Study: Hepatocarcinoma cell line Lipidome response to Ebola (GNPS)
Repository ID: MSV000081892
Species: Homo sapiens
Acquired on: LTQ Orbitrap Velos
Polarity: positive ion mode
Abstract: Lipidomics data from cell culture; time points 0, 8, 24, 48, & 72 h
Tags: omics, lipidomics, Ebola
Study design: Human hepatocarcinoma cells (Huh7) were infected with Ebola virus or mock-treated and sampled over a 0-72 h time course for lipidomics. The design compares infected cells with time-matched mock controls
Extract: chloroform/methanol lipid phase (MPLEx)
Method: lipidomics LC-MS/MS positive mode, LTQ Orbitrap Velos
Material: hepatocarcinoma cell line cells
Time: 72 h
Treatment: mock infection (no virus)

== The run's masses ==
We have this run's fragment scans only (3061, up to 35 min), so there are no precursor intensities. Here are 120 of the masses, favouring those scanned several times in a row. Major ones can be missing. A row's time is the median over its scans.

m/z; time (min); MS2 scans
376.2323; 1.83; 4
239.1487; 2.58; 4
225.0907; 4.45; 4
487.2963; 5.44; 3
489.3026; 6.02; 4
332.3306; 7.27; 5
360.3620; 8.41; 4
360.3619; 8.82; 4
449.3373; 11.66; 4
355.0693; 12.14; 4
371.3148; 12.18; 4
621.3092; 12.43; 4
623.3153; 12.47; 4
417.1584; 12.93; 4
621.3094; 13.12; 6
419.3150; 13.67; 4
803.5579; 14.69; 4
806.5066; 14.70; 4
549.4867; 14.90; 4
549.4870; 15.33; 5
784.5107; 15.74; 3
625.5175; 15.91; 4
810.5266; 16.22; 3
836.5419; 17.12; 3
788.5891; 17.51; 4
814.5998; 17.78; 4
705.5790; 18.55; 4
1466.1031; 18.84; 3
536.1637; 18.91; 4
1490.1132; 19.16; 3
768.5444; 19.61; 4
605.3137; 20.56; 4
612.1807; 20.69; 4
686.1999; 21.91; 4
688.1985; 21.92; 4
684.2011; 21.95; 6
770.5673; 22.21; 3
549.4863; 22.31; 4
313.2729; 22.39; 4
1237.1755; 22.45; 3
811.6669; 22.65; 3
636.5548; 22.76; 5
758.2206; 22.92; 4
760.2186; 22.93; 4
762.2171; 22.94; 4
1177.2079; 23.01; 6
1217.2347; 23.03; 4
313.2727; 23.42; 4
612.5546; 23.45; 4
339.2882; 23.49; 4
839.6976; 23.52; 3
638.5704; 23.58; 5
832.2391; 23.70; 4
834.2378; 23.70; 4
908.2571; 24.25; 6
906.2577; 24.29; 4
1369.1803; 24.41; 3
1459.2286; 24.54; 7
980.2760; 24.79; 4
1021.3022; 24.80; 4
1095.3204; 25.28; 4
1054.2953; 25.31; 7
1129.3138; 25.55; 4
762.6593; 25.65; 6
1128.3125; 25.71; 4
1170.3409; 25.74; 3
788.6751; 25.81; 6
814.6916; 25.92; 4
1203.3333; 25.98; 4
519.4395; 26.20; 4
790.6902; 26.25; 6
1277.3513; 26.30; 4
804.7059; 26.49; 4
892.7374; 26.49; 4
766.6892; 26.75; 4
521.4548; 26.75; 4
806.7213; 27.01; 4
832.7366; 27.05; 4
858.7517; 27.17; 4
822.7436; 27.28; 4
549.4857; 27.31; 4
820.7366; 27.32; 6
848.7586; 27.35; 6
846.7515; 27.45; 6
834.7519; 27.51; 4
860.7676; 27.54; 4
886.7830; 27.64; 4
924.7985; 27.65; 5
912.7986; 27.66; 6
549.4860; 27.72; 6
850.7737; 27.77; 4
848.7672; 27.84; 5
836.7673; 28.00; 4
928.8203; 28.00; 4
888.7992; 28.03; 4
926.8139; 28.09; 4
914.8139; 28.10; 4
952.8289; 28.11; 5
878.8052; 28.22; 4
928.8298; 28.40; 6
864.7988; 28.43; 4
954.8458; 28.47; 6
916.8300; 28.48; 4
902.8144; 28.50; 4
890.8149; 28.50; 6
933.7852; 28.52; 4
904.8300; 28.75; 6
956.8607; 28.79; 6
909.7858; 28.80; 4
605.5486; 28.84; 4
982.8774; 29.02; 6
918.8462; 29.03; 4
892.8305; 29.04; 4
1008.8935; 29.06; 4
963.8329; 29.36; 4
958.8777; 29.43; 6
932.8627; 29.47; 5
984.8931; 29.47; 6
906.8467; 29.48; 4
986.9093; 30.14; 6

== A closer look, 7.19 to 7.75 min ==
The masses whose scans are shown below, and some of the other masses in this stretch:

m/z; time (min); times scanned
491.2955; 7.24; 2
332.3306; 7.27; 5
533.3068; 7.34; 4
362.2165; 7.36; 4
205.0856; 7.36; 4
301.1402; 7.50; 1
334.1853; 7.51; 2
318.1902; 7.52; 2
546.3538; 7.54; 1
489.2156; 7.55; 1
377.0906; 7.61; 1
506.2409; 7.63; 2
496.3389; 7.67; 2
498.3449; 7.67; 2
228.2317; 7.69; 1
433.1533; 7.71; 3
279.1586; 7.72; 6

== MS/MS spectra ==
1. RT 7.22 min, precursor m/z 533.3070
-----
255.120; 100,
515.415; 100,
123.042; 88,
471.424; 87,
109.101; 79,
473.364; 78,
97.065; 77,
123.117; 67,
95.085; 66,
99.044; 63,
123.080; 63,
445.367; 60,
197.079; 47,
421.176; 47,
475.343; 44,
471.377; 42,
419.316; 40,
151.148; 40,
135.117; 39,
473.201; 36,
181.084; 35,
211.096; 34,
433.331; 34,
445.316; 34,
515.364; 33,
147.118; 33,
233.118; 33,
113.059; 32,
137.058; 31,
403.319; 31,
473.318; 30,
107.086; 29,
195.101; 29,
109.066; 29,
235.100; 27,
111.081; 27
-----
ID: Ion formula probably C28H46NaO8+. Confidence 0.75.
Fragment ions: 95.085 = C7H11+; 97.065 = C6H9O+; 99.044 = C5H7O2+; 107.086 = C8H11+; 109.101 = C8H13+; 111.081 = C7H11O+; 113.059 = C6H9O2+; 123.042 = C5H8NaO2+; 123.080 = C8H11O+; 123.117 = C9H15+; 135.117 = C10H15+; 137.058 = C6H10NaO2+; 151.148 = C11H19+; 181.084 = C8H14NaO3+; 195.101 = C11H15O3+; 197.079 = C8H14NaO4+; 211.096 = C11H15O4+; 233.118 = C14H17O3+; 255.120 = C11H20NaO5+; 403.319 = C24H44NaO3+; 419.316 = C26H43O4+; 445.316 = C24H45O7+ (loss of C4HNaO)

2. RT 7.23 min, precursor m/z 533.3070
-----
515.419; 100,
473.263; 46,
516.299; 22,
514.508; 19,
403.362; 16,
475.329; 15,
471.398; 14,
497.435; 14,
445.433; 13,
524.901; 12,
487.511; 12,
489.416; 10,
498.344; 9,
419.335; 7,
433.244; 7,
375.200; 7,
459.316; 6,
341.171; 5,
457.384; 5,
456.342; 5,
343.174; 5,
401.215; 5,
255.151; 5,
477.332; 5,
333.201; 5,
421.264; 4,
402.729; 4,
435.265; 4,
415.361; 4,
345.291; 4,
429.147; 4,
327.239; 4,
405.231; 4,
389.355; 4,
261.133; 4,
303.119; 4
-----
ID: Ion formula probably C28H46NaO8+. A better scan would help confirm this. Much of the strong signal is not assigned to this ion.

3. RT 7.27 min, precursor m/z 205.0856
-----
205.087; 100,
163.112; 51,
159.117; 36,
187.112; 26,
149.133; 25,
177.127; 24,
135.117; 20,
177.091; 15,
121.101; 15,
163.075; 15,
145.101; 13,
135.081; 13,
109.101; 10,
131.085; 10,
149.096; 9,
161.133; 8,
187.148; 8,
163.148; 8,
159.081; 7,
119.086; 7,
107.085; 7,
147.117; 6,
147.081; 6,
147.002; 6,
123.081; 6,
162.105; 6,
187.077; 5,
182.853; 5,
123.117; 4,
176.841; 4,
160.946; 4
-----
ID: Ion formula probably C12H13O3+. A better scan would help confirm this.

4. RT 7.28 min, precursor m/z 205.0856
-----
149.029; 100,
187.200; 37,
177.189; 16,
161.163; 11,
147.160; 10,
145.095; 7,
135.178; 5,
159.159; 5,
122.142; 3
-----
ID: Ion formula probably C12H13O3+. A better scan would help confirm this. Much of the strong signal is not assigned to this ion.

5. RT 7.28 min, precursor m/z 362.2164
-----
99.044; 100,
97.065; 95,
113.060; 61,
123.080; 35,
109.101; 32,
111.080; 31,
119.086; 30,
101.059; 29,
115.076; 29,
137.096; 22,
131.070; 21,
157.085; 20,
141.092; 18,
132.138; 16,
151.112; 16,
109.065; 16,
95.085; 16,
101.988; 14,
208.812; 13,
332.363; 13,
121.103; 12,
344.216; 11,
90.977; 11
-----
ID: Likely formula C17H28O7 ([M+NH4]+, ion C17H32NO7+). Confidence 0.79.
Fragment ions: 95.085 = C7H11+; 97.065 = C6H9O+; 99.044 = C5H7O2+; 101.059 = C5H9O2+; 109.065 = C7H9O+; 109.101 = C8H13+; 111.080 = C7H11O+; 113.060 = C6H9O2+; 115.076 = C6H11O2+; 119.086 = C9H11+; 123.080 = C8H11O+; 131.070 = C6H11O3+; 137.096 = C9H13O+; 141.092 = C8H13O2+; 151.112 = C10H15O+; 157.085 = C8H13O3+

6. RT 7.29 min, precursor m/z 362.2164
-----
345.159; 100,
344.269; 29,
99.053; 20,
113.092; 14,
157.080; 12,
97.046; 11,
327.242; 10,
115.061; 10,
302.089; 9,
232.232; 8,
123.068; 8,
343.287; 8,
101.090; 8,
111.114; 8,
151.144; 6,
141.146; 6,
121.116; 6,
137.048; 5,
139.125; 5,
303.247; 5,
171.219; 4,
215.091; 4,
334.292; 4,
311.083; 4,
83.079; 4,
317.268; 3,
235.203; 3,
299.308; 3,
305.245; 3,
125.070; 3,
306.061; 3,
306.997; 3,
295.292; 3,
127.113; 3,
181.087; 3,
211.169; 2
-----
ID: Ion formula C17H32NO7+; adduct and structure open. A better scan would help confirm this. Much of the strong signal is not assigned to this ion.

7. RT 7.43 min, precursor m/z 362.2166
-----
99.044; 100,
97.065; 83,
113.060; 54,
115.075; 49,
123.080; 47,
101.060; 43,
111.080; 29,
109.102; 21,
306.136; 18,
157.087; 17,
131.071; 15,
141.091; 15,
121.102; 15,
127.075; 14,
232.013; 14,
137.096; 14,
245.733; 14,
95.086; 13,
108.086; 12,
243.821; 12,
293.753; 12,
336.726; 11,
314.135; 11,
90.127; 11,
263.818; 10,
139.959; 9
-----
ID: Likely formula C17H28O7 ([M+NH4]+, ion C17H32NO7+). Confidence 0.78.
Fragment ions: 95.086 = C7H11+; 97.065 = C6H9O+; 99.044 = C5H7O2+; 101.060 = C5H9O2+; 109.102 = C8H13+; 111.080 = C7H11O+; 113.060 = C6H9O2+; 115.075 = C6H11O2+; 121.102 = C9H13+; 123.080 = C8H11O+; 127.075 = C7H11O2+; 131.071 = C6H11O3+; 137.096 = C9H13O+; 141.091 = C8H13O2+

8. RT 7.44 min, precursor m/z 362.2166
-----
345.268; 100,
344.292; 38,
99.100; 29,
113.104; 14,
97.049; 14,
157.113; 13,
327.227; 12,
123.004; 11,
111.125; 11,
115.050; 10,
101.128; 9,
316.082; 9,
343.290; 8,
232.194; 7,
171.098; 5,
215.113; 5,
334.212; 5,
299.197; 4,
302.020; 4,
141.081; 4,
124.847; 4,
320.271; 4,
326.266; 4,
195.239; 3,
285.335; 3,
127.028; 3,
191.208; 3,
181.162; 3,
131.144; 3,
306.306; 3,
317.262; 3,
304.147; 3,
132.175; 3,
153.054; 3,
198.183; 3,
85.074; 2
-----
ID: Ion formula C17H32NO7+; adduct and structure open. A better scan would help confirm this. Much of the strong signal is not assigned to this ion.

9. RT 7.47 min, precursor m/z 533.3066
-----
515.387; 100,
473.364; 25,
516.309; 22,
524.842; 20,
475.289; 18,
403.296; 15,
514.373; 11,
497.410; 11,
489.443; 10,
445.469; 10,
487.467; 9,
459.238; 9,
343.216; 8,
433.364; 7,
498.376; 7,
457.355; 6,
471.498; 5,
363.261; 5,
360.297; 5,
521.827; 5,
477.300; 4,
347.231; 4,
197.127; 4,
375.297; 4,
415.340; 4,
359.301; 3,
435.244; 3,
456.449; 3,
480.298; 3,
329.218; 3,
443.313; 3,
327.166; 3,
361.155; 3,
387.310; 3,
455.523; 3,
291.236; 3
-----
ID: Ion formula probably C28H46NaO8+. A better scan would help confirm this. Much of the strong signal is not assigned to this ion.

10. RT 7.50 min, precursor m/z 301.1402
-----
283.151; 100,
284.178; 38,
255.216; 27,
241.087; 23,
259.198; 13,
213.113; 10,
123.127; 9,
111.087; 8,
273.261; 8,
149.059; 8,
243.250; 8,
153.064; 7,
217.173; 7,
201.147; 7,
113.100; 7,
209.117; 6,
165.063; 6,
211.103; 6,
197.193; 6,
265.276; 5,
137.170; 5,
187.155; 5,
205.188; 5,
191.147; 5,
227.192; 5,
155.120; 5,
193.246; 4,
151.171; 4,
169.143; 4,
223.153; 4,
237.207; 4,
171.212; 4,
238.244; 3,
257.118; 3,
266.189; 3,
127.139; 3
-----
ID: Ion formula probably C16H22NaO4+. Much of the strong signal is not assigned to this ion.

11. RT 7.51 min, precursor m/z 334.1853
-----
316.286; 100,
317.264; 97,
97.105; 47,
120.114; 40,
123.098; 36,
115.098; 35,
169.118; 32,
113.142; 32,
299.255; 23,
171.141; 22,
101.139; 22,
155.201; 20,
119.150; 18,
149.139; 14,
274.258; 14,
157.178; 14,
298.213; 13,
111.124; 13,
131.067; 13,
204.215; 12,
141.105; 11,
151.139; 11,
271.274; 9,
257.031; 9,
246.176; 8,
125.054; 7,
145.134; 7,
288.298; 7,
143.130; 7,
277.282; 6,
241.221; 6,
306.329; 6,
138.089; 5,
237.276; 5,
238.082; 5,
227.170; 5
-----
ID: Small ions: 149.139 C5H17N4O+, 145.134 C7H17N2O+, 115.098 C4H11N4+. No confident formula. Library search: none.

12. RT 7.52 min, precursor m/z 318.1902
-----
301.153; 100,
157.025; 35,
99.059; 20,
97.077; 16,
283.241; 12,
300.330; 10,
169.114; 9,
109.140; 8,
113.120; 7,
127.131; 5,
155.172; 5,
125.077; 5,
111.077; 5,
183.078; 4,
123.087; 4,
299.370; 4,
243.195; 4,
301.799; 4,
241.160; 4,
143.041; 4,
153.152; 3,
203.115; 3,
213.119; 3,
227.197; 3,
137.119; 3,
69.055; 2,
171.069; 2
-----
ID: Ion formula C15H28NO6+; adduct and structure open. A better scan would help confirm this.

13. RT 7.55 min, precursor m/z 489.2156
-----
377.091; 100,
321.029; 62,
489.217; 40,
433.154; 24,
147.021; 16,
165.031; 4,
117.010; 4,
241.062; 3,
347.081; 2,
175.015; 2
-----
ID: Precursor loses C4H8 to 433.154. Candidate ion formulas, none certain: C28H35NaO4P+ 0.19. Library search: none.

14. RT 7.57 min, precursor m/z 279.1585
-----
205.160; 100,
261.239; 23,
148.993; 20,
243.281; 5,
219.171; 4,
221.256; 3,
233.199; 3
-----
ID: Likely formula C16H22O4 ([M+H]+, ion C16H23O4+). Confidence 0.82. Class: Benzene and substituted derivatives. A better scan would help confirm this.
Fragment ions: 205.160 = C14H21O+ (loss of C2H2O3)

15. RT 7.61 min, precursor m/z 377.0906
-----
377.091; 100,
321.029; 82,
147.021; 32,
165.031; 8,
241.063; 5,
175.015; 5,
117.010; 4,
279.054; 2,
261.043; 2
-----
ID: Probably not a sample metabolite as such: calcium adduct ion, CaC17H21O7+. Confidence 0.78.

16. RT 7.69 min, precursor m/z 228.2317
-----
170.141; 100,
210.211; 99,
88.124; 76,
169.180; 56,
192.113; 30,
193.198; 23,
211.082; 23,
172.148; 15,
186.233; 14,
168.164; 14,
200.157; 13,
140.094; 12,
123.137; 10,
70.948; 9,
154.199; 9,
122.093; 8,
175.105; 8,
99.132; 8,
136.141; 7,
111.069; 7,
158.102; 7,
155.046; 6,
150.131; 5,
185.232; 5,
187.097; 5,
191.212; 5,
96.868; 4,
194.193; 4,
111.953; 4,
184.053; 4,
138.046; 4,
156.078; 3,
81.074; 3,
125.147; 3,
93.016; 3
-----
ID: Ion formula probably C14H30NO+. A better scan would help confirm this. Much of the strong signal is not assigned to this ion.

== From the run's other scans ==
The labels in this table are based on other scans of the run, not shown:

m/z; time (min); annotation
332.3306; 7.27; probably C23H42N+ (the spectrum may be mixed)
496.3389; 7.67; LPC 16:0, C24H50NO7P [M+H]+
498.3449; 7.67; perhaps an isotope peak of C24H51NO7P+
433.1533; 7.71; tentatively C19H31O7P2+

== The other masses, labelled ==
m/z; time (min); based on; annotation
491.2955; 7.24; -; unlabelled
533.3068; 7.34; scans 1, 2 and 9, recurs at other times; tentatively C28H46NaO8+ (perhaps background, or a peak's tail)
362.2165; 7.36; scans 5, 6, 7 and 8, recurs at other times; probably C17H28O7 [M+NH4]+ (perhaps background, or a peak's tail)
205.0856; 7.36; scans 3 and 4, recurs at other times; tentatively C12H13O3+ (perhaps background, or a peak's tail)
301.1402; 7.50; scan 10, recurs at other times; tentatively C16H22NaO4+ (the spectrum may be mixed) (perhaps background, or a peak's tail)
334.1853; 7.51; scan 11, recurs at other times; unlabelled (perhaps background, or a peak's tail)
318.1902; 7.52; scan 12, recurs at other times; probably C15H28NO6+ (perhaps background, or a peak's tail)
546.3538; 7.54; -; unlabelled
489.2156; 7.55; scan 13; unlabelled
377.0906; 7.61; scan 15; probably a calcium adduct ion
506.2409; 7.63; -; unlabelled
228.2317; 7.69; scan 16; tentatively C14H30NO+ (the spectrum may be mixed)
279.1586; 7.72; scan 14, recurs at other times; probably C16H22O4 [M+H]+ (perhaps background, or a peak's tail)